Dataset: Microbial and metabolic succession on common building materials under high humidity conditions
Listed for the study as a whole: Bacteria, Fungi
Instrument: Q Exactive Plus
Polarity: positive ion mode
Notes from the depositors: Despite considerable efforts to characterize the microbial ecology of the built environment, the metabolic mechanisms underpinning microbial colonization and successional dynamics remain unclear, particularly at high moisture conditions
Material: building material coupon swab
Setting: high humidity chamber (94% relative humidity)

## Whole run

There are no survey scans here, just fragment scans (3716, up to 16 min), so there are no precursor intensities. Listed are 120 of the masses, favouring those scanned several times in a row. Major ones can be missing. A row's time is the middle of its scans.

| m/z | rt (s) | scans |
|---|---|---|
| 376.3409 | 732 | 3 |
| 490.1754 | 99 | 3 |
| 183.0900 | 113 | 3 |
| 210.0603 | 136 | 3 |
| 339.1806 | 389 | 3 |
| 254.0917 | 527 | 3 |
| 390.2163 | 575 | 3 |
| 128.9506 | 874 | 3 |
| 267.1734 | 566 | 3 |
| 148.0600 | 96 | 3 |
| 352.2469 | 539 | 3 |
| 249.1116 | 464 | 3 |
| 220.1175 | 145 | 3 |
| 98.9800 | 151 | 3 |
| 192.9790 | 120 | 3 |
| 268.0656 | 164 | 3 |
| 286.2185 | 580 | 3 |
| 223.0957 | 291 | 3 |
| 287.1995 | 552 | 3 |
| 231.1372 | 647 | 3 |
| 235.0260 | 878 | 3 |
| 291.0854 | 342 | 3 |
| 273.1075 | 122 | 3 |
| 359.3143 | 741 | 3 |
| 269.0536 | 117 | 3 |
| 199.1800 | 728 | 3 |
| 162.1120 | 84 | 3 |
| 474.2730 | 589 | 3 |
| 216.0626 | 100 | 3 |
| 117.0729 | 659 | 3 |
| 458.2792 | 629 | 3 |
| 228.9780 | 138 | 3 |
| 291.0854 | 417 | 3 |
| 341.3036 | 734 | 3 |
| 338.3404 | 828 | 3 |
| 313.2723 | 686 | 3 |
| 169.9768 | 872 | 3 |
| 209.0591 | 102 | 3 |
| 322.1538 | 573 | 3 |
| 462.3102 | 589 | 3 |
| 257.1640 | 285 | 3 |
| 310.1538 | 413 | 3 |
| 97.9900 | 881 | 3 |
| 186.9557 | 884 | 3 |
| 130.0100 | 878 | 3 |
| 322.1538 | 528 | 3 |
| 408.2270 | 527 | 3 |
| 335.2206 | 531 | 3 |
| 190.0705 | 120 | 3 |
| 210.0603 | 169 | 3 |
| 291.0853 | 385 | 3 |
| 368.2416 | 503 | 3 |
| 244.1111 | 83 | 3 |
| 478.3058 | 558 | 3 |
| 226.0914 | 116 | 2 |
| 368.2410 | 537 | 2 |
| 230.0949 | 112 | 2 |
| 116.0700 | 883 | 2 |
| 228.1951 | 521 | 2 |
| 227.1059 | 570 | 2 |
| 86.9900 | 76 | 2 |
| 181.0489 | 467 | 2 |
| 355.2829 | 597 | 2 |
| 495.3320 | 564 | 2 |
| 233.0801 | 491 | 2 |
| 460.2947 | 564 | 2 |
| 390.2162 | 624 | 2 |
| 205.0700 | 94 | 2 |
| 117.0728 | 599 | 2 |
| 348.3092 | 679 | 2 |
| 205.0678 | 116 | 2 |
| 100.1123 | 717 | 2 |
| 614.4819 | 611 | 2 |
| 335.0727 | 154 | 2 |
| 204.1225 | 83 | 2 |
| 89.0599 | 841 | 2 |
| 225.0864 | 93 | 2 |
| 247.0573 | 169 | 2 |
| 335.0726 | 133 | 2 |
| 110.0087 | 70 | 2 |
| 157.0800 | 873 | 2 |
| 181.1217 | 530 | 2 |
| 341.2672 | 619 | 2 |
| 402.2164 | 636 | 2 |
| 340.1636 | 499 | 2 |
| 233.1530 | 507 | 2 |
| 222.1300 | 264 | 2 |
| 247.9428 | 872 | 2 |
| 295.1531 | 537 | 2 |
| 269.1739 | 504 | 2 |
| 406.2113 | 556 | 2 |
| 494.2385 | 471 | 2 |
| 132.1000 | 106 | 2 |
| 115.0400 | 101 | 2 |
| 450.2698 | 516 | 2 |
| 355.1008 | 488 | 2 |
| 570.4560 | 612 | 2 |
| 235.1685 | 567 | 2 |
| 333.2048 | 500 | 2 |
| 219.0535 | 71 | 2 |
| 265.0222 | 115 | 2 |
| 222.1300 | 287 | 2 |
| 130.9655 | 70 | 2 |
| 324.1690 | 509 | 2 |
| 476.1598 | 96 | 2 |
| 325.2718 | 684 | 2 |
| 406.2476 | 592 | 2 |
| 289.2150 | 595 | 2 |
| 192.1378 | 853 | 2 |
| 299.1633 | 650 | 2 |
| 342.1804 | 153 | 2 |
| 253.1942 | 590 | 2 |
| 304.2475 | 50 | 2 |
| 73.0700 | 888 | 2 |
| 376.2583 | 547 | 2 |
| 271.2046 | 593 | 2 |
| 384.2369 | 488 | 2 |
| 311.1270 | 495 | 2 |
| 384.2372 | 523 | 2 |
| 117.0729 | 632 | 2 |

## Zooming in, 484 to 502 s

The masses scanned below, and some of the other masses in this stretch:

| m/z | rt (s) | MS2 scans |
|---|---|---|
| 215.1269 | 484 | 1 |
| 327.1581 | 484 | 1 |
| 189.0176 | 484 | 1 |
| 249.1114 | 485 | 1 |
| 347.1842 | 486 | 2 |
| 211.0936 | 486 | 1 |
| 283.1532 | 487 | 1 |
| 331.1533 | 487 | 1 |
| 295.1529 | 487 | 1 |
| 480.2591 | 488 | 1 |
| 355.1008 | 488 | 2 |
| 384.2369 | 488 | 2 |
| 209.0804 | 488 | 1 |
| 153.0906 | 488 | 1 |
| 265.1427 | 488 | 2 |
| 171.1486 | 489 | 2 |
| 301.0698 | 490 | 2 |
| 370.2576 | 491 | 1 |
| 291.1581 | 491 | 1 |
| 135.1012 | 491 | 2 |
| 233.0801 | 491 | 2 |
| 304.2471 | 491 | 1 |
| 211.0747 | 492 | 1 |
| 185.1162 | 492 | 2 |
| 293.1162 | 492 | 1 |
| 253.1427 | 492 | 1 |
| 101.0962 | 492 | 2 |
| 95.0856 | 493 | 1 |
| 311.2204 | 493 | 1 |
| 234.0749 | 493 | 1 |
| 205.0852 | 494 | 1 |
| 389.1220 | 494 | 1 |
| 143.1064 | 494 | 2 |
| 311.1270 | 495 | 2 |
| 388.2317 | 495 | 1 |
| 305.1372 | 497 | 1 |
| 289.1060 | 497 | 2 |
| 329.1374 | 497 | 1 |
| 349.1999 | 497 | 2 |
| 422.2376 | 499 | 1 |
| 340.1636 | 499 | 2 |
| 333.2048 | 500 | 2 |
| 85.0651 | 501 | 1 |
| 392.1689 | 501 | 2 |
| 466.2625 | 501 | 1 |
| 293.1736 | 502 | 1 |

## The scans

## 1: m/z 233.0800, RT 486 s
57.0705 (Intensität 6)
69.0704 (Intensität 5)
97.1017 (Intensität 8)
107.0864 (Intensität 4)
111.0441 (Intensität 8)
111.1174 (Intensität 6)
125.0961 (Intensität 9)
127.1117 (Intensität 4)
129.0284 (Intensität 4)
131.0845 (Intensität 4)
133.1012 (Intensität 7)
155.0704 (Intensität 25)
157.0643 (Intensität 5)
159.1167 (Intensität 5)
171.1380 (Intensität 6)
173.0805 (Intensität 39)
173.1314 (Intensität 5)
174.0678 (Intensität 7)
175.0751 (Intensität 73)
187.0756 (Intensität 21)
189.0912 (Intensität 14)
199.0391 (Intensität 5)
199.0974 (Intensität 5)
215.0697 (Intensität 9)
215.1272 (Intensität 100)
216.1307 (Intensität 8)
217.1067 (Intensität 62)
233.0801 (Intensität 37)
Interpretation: The ion is C13H13O4+. A better scan would help confirm this.

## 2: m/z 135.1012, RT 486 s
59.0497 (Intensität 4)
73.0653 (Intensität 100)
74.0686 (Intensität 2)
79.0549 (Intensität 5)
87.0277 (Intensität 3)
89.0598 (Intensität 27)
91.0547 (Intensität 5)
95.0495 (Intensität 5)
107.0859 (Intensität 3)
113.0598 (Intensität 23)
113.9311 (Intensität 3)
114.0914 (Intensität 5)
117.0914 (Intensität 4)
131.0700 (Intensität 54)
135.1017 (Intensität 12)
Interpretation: Likely 2-(2-Ethoxyethoxy)ethanol, CCOCCOCCO (C6H14O3, [M+H]+). Estimated probability 0.75. Class: Organooxygen compounds. A better scan would help confirm this.
Annotated peaks: 59.0497 = C3H7O+ (C3H8O2 lost); 73.0653 = C4H9O+ (C2H6O2 lost); 89.0598 = C4H9O2+ (C2H6O lost); 117.0914 = C6H13O2+ (H2O lost); 135.1017 = C6H15O3+ precursor
Ranked candidates for C6H14O3 [M+H]+: 75% 2-(2-Ethoxyethoxy)ethanol, CCOCCOCCO; 25% something else

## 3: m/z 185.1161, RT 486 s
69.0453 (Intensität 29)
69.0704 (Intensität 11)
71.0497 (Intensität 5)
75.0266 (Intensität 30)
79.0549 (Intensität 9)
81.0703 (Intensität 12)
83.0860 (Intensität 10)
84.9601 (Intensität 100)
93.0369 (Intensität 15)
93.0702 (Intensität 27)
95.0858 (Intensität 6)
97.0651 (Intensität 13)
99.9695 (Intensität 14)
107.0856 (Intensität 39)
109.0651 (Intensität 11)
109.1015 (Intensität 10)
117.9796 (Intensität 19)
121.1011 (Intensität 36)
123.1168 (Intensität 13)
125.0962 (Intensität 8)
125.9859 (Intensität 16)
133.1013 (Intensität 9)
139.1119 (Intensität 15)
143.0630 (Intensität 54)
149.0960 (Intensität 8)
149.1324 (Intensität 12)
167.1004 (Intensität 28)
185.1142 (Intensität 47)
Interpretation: The ion is C10H17O3+. A better scan would help confirm this. Much of the strong signal is not assigned to this ion.

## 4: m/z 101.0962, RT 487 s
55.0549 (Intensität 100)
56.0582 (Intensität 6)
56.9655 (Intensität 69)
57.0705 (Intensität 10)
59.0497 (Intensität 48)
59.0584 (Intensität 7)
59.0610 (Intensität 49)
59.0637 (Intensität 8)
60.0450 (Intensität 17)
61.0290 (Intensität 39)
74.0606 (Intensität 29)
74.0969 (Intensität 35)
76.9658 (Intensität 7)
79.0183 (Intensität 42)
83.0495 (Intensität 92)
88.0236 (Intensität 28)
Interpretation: Tentative composition C6H13O+. A better scan would help confirm this. Much of the strong signal is not assigned to this ion.

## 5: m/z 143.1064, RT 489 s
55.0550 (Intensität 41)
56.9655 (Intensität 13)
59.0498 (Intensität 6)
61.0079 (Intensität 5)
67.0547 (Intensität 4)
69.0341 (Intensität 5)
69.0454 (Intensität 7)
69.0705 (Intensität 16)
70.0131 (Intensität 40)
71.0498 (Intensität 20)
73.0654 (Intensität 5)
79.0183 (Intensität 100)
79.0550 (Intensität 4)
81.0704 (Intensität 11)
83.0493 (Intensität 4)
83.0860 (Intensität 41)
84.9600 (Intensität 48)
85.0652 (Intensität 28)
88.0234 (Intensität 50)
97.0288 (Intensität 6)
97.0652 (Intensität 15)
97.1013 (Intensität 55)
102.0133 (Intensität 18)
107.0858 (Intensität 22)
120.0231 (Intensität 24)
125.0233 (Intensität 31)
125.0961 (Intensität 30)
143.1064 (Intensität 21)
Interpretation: Likely formula C8H14O2 ([M+H]+, ion C8H15O2+).

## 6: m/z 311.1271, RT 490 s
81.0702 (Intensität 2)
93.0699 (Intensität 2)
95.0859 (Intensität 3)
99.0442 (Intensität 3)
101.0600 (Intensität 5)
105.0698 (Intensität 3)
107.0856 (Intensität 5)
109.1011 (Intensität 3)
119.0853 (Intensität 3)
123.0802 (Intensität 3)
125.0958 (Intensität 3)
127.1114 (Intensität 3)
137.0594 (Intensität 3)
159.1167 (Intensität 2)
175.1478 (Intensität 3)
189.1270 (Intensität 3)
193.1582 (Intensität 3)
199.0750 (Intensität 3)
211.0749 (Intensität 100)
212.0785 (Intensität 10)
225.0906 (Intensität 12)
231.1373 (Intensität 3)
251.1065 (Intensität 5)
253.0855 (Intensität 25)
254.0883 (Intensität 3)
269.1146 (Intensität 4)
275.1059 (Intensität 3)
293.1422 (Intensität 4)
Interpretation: Tentative composition C19H19O4+. A better scan would help confirm this. Estimated probability 0.88.
Annotated peaks: 101.0600 = C5H9O2+; 107.0856 = C8H11+; 211.0749 = C14H11O2+; 225.0906 = C15H13O2+ (C4H6O2 lost); 251.1065 = C17H15O2+ (C2H4O2 lost); 253.0855 = C16H13O3+ (C3H6O lost)

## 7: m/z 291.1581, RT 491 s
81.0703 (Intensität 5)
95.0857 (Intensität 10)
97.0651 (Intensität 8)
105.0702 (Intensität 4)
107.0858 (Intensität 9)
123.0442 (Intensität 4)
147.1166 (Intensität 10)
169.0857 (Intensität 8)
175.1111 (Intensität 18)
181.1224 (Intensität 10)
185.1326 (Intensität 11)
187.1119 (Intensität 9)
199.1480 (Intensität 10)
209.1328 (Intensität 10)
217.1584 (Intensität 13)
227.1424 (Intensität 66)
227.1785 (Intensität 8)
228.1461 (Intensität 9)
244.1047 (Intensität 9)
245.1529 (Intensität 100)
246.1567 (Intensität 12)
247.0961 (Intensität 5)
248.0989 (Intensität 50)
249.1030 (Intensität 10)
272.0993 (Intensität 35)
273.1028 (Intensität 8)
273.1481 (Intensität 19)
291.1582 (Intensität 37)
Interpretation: Likely formula C17H22O4 ([M+H]+, ion C17H23O4+). Estimated probability 0.85.
Annotated peaks: 81.0703 = C6H9+; 95.0857 = C7H11+; 97.0651 = C6H9O+; 105.0702 = C8H9+; 107.0858 = C8H11+; 123.0442 = C7H7O2+; 147.1166 = C11H15+; 169.0857 = C9H13O3+; 175.1111 = C12H15O+; 181.1224 = C11H17O2+; 185.1326 = C14H17+; 187.1119 = C13H15O+; 199.1480 = C15H19+ (C2H4O4 lost); 209.1328 = C16H17+; 217.1584 = C15H21O+ (C2H2O3 lost); 227.1424 = C16H19O+ (CH2O2 + H2O lost); 245.1529 = C16H21O2+ (CH2O2 lost); 247.0961 = C14H15O4+ (C3H8 lost); 273.1481 = C17H21O3+ (H2O lost); 291.1582 = C17H23O4+ precursor

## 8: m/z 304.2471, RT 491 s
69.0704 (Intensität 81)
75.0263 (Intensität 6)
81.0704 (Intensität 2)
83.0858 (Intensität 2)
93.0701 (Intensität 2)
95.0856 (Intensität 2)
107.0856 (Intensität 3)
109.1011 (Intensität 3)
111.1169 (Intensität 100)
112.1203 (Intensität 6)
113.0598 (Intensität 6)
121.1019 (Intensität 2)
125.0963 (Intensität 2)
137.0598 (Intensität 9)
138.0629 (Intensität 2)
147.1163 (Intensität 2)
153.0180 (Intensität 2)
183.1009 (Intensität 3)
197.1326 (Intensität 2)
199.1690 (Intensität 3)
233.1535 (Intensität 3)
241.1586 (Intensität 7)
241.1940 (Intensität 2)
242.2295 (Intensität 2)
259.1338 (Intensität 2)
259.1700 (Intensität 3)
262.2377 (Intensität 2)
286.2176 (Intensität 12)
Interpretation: Likely 2,2,4-Trimethyl-1,3-pentadienol diisobutyrate, CC(C)C(=O)OCC(C)(C)C(OC(=O)C(C)C)C(C)C (C16H30O4, [M+NH4]+). Estimated probability 0.85.
Annotated peaks: 69.0704 = C5H9+; 111.1169 = C8H15+; 113.0598 = C6H9O2+; 137.0598 = C8H9O2+
Ranked candidates for C16H30O4 [M+NH4]+: 85% 2,2,4-Trimethyl-1,3-pentadienol diisobutyrate, CC(C)C(=O)OCC(C)(C)C(OC(=O)C(C)C)C(C)C; 15% something else

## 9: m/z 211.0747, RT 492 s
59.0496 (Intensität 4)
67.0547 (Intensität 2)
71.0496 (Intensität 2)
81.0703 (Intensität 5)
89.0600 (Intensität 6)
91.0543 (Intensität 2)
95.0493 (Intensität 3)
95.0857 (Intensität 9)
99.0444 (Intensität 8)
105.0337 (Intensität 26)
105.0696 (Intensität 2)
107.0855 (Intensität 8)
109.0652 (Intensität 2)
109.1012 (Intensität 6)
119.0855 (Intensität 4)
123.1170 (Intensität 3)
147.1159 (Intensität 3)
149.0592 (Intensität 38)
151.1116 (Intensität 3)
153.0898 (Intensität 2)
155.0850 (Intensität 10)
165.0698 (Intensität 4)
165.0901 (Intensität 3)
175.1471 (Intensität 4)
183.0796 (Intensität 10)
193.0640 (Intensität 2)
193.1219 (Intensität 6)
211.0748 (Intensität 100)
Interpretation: The ion is C14H11O2+.

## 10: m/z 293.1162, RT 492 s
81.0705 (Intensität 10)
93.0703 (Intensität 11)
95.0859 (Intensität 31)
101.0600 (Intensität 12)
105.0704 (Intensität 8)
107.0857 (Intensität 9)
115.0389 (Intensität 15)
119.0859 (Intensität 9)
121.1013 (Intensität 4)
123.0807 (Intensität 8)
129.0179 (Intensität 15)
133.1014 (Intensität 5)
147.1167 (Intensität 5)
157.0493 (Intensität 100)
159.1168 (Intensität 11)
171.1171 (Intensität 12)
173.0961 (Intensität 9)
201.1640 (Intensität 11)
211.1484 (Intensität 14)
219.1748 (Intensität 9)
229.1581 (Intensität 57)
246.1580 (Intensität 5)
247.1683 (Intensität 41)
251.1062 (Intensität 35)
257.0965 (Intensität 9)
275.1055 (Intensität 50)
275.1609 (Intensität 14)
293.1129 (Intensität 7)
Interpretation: Tentative composition C19H17O3+. Much of the strong signal is not assigned to this ion.

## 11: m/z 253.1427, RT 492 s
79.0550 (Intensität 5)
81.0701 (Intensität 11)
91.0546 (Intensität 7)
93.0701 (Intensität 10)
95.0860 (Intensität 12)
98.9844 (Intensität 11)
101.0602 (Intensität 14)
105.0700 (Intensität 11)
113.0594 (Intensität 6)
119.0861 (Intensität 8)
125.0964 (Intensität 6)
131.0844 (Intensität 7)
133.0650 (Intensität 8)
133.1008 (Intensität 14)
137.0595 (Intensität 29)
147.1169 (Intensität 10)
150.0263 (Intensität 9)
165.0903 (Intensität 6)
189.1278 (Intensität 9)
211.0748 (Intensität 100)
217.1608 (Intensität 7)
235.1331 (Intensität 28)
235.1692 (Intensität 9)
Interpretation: The ion is C14H21O4+. Estimated probability 0.96.
Annotated peaks: 79.0550 = C6H7+; 81.0701 = C6H9+; 91.0546 = C7H7+; 93.0701 = C7H9+; 95.0860 = C7H11+; 101.0602 = C5H9O2+; 105.0700 = C8H9+; 113.0594 = C6H9O2+; 119.0861 = C9H11+; 125.0964 = C8H13O+; 133.0650 = C9H9O+; 133.1008 = C10H13+; 137.0595 = C8H9O2+; 147.1169 = C11H15+; 165.0903 = C10H13O2+ (C4H8O2 lost); 189.1278 = C13H17O+ (CH2O2 + H2O lost); 235.1331 = C14H19O3+ (H2O lost)
Ranked candidates for C14H20O4 [M+H]+: 9% Pestalotioprolide F, CC1CCCC(O)C=CC=CC(O)C=CC(=O)O1; 6% Pestalotioprolide G, CC1CCCC(O)C=CC=CC(=O)CCC(=O)O1; 4% nigrosporolide, CC1CCCC=CC(O)C=CC(O)C=CC(=O)O1; 3% Talaperoxide d, CC1(C)CCC(=O)C2(C)OOC3CC12CCC3=O; 78% something else

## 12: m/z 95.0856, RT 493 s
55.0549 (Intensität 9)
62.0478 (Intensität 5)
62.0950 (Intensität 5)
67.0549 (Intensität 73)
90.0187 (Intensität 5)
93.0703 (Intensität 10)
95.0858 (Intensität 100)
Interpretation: The ion is C7H11+. Possibly formed in the source. Estimated probability 1.00.
Annotated peaks: 55.0549 = C4H7+ (C3H4 lost); 67.0549 = C5H7+ (C2H4 lost); 95.0858 = C7H11+ precursor

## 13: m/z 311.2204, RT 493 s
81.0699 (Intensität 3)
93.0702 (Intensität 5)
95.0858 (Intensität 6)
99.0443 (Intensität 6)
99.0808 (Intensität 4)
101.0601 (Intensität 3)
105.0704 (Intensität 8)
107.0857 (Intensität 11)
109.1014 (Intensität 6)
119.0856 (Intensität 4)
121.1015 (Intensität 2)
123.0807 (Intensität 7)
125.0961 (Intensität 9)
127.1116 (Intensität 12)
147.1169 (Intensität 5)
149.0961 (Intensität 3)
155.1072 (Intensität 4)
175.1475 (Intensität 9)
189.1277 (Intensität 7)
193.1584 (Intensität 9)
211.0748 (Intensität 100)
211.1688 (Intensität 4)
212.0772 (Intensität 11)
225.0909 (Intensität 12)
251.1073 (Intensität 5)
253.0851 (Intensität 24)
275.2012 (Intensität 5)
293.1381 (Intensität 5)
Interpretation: The ion is C18H31O4+. A better scan would help confirm this. Much of the strong signal is not assigned to this ion.

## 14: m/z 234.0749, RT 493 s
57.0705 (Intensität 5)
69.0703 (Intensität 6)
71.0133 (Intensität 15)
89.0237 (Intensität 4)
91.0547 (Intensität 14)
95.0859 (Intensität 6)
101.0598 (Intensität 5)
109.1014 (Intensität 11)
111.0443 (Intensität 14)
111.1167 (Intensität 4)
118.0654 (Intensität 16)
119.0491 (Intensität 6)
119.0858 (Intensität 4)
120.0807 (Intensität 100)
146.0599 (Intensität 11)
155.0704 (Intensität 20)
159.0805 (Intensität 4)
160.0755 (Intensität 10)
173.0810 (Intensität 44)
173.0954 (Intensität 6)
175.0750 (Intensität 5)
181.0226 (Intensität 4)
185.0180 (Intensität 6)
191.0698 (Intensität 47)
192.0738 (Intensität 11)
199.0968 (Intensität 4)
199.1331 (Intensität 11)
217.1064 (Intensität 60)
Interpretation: Precursor loses HNCO to 191.0698, C2H2O3 to 160.0755. Low-mass fragments fit 155.0704 C8H11O3+, 120.0807 C8H10N+, 118.0654 C8H8N+, 111.0443 C6H7O2+, 109.1014 C8H13+, 95.0859 C7H11+, 91.0547 C7H7+, 71.0133 C3H3O2+, 69.0703 C5H9+. Often a marker: 120.0807 (phenylalanine immonium); isomers are possible.

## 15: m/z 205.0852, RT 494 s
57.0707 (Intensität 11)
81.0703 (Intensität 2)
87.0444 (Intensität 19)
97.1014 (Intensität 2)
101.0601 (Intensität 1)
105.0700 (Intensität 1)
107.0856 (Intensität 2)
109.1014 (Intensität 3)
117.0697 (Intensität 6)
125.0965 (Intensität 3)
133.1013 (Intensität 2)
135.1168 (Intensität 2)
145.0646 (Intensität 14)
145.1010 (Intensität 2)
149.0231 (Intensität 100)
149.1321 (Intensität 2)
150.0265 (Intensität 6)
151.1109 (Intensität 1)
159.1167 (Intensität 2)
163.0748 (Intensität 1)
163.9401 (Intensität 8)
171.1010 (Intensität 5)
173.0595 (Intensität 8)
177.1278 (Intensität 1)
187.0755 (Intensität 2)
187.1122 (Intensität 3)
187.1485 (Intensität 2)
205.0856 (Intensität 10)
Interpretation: The ion is C12H13O3+. Estimated probability 1.00.
Annotated peaks: 57.0707 = C4H9+; 87.0444 = C4H7O2+; 117.0697 = C9H9+ (C3H4O3 lost); 145.0646 = C10H9O+ (C2H4O2 lost); 149.0231 = C8H5O3+ (C4H8 lost); 173.0595 = C11H9O2+ (CH4O lost); 205.0856 = C12H13O3+ precursor

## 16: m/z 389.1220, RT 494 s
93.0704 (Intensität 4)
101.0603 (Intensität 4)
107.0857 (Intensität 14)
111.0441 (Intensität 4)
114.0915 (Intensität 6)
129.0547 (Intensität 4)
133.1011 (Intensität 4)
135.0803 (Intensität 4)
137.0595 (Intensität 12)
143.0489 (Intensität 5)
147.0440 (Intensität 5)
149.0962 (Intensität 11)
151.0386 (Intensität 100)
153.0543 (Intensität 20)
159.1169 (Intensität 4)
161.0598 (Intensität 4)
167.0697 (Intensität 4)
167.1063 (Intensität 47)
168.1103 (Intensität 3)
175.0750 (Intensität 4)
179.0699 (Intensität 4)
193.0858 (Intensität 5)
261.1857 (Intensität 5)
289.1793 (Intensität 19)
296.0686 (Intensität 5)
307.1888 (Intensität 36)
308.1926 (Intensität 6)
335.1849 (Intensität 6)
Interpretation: Tentative composition C20H21O8+. Estimated probability 0.71.
Annotated peaks: 101.0603 = C5H9O2+; 107.0857 = C8H11+; 129.0547 = C6H9O3+; 137.0595 = C8H9O2+; 143.0489 = C10H7O+; 147.0440 = C9H7O2+; 149.0962 = C10H13O+; 151.0386 = C8H7O3+; 153.0543 = C8H9O3+; 161.0598 = C10H9O2+; 167.1063 = C10H15O2+; 175.0750 = C11H11O2+; 179.0699 = C10H11O3+; 193.0858 = C11H13O3+

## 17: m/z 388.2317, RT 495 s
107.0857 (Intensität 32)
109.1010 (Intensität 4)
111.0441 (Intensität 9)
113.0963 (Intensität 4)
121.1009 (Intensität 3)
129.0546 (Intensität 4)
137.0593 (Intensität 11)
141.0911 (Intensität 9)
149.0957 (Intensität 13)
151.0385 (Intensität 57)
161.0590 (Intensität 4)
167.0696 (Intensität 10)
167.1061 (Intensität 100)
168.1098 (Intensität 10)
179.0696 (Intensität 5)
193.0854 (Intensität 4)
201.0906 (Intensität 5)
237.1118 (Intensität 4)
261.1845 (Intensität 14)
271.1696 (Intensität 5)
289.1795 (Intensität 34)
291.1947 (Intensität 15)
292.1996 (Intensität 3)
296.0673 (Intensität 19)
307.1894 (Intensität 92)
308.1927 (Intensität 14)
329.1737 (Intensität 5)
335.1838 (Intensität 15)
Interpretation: Likely formula C19H30O7 ([M+NH4]+, ion C19H34NO7+). Estimated probability 0.90.
Annotated peaks: 107.0857 = C8H11+; 111.0441 = C6H7O2+; 137.0593 = C8H9O2+; 141.0911 = C8H13O2+; 149.0957 = C10H13O+; 151.0385 = C8H7O3+; 167.0696 = C9H11O3+; 167.1061 = C10H15O2+; 179.0696 = C10H11O3+; 193.0854 = C11H13O3+; 201.0906 = C13H13O2+; 261.1845 = C17H25O2+; 271.1696 = C18H23O2+; 289.1795 = C18H25O3+; 291.1947 = C18H27O3+; 307.1894 = C18H27O4+; 335.1838 = C19H27O5+ (2 H2O + NH3 lost)

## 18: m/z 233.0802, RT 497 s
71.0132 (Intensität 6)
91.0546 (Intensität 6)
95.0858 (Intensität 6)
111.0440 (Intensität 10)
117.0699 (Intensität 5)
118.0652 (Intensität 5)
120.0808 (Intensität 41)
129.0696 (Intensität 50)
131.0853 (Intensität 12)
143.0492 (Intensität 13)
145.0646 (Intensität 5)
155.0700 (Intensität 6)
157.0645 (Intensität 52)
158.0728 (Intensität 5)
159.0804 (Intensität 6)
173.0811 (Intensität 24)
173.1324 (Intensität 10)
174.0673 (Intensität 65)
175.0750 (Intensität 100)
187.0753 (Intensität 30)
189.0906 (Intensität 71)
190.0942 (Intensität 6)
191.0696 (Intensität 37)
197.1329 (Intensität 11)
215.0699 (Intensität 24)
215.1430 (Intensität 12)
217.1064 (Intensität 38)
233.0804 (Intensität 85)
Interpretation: Level 4: C13H13O4+.
Annotated peaks: 71.0132 = C3H3O2+; 91.0546 = C7H7+; 111.0440 = C6H7O2+; 117.0699 = C9H9+; 129.0696 = C10H9+; 131.0853 = C10H11+; 143.0492 = C10H7O+ (C3H6O3 lost); 145.0646 = C10H9O+ (C3H4O3 lost); 157.0645 = C11H9O+ (C2H4O3 lost); 159.0804 = C11H11O+ (C2H2O3 lost); 174.0673 = C11H10O2+•; 175.0750 = C11H11O2+ (C2H2O2 lost); 187.0753 = C12H11O2+ (CH2O2 lost); 189.0906 = C12H13O2+ (CO2 lost); 191.0696 = C11H11O3+ (C2H2O lost); 215.0699 = C13H11O3+ (H2O lost); 233.0804 = C13H13O4+ precursor

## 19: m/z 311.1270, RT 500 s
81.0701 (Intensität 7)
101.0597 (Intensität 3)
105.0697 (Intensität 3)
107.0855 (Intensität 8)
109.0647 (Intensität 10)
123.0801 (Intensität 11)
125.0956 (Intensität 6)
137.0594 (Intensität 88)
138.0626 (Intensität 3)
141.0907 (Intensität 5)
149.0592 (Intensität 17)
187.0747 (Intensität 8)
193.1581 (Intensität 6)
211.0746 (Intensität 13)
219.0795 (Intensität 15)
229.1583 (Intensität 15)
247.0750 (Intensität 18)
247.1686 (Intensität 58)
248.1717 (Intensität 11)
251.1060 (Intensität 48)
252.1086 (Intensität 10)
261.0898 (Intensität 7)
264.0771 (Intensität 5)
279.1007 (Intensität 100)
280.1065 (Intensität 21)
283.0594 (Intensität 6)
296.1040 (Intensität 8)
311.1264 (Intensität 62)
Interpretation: The ion is C19H19O4+. Estimated probability 0.99.
Annotated peaks: 81.0701 = C6H9+; 107.0855 = C8H11+; 109.0647 = C7H9O+; 123.0801 = C8H11O+; 125.0956 = C8H13O+; 137.0594 = C8H9O2+; 141.0907 = C8H13O2+; 149.0592 = C9H9O2+; 187.0747 = C12H11O2+; 211.0746 = C14H11O2+; 219.0795 = C16H11O+ (C3H8O3 lost); 247.0750 = C17H11O2+; 251.1060 = C17H15O2+ (C2H4O2 lost); 261.0898 = C18H13O2+; 279.1007 = C18H15O3+ (CH4O lost); 311.1264 = C19H19O4+ precursor

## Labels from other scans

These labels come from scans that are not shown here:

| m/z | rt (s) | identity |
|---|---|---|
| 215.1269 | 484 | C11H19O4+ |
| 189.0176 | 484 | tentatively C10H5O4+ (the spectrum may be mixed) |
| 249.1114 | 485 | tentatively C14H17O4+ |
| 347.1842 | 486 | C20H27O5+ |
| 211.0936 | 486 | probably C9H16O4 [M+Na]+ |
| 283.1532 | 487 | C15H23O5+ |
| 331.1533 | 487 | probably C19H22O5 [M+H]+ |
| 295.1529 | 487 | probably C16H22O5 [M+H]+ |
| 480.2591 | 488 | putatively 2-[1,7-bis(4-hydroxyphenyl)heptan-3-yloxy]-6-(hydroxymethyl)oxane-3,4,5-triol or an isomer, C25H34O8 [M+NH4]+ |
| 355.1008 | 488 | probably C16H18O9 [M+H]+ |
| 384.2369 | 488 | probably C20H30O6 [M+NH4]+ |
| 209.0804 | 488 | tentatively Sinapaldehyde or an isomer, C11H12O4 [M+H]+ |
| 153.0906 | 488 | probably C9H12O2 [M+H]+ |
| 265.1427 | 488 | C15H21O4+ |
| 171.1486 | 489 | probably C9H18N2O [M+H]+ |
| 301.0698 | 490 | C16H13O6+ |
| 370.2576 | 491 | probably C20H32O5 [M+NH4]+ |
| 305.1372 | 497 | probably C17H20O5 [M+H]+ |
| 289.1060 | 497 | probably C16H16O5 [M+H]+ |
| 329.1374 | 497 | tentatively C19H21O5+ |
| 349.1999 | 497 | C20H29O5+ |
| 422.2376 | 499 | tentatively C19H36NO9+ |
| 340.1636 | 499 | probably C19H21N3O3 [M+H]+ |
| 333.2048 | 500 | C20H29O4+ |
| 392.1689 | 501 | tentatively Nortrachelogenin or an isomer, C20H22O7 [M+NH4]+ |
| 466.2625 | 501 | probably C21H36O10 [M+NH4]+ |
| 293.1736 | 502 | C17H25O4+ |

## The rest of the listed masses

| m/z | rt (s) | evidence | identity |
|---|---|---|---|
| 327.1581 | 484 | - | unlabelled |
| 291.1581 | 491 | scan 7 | probably C17H22O4 [M+H]+ |
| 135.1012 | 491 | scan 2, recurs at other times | likely 2-(2-Ethoxyethoxy)ethanol, C6H14O3 [M+H]+, usually a lab contaminant (perhaps background, or a peak's tail) |
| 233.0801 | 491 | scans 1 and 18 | probably C13H13O4+ |
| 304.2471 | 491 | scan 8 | likely 2,2,4-Trimethyl-1,3-pentadienol diisobutyrate, C16H30O4 [M+NH4]+, usually a lab contaminant |
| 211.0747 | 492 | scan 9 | probably C14H11O2+ |
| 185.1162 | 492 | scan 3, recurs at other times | probably C10H17O3+ (the spectrum may be mixed) (perhaps background, or a peak's tail) |
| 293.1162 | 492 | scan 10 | tentatively C19H17O3+ (the spectrum may be mixed) |
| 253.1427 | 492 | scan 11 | C14H21O4+ |
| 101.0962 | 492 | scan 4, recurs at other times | tentatively C6H13O+ (the spectrum may be mixed) (perhaps background, or a peak's tail) |
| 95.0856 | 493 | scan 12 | C7H11+ |
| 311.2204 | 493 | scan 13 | probably C18H31O4+ (the spectrum may be mixed) |
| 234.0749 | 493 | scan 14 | unlabelled |
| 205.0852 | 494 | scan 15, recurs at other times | C12H13O3+ (perhaps background, or a peak's tail) |
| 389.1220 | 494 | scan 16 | tentatively C20H21O8+ |
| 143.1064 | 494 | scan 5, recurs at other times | probably C8H14O2 [M+H]+ (perhaps background, or a peak's tail) |
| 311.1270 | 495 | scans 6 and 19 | tentatively C19H19O4+ |
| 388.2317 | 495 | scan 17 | probably C19H30O7 [M+NH4]+ |
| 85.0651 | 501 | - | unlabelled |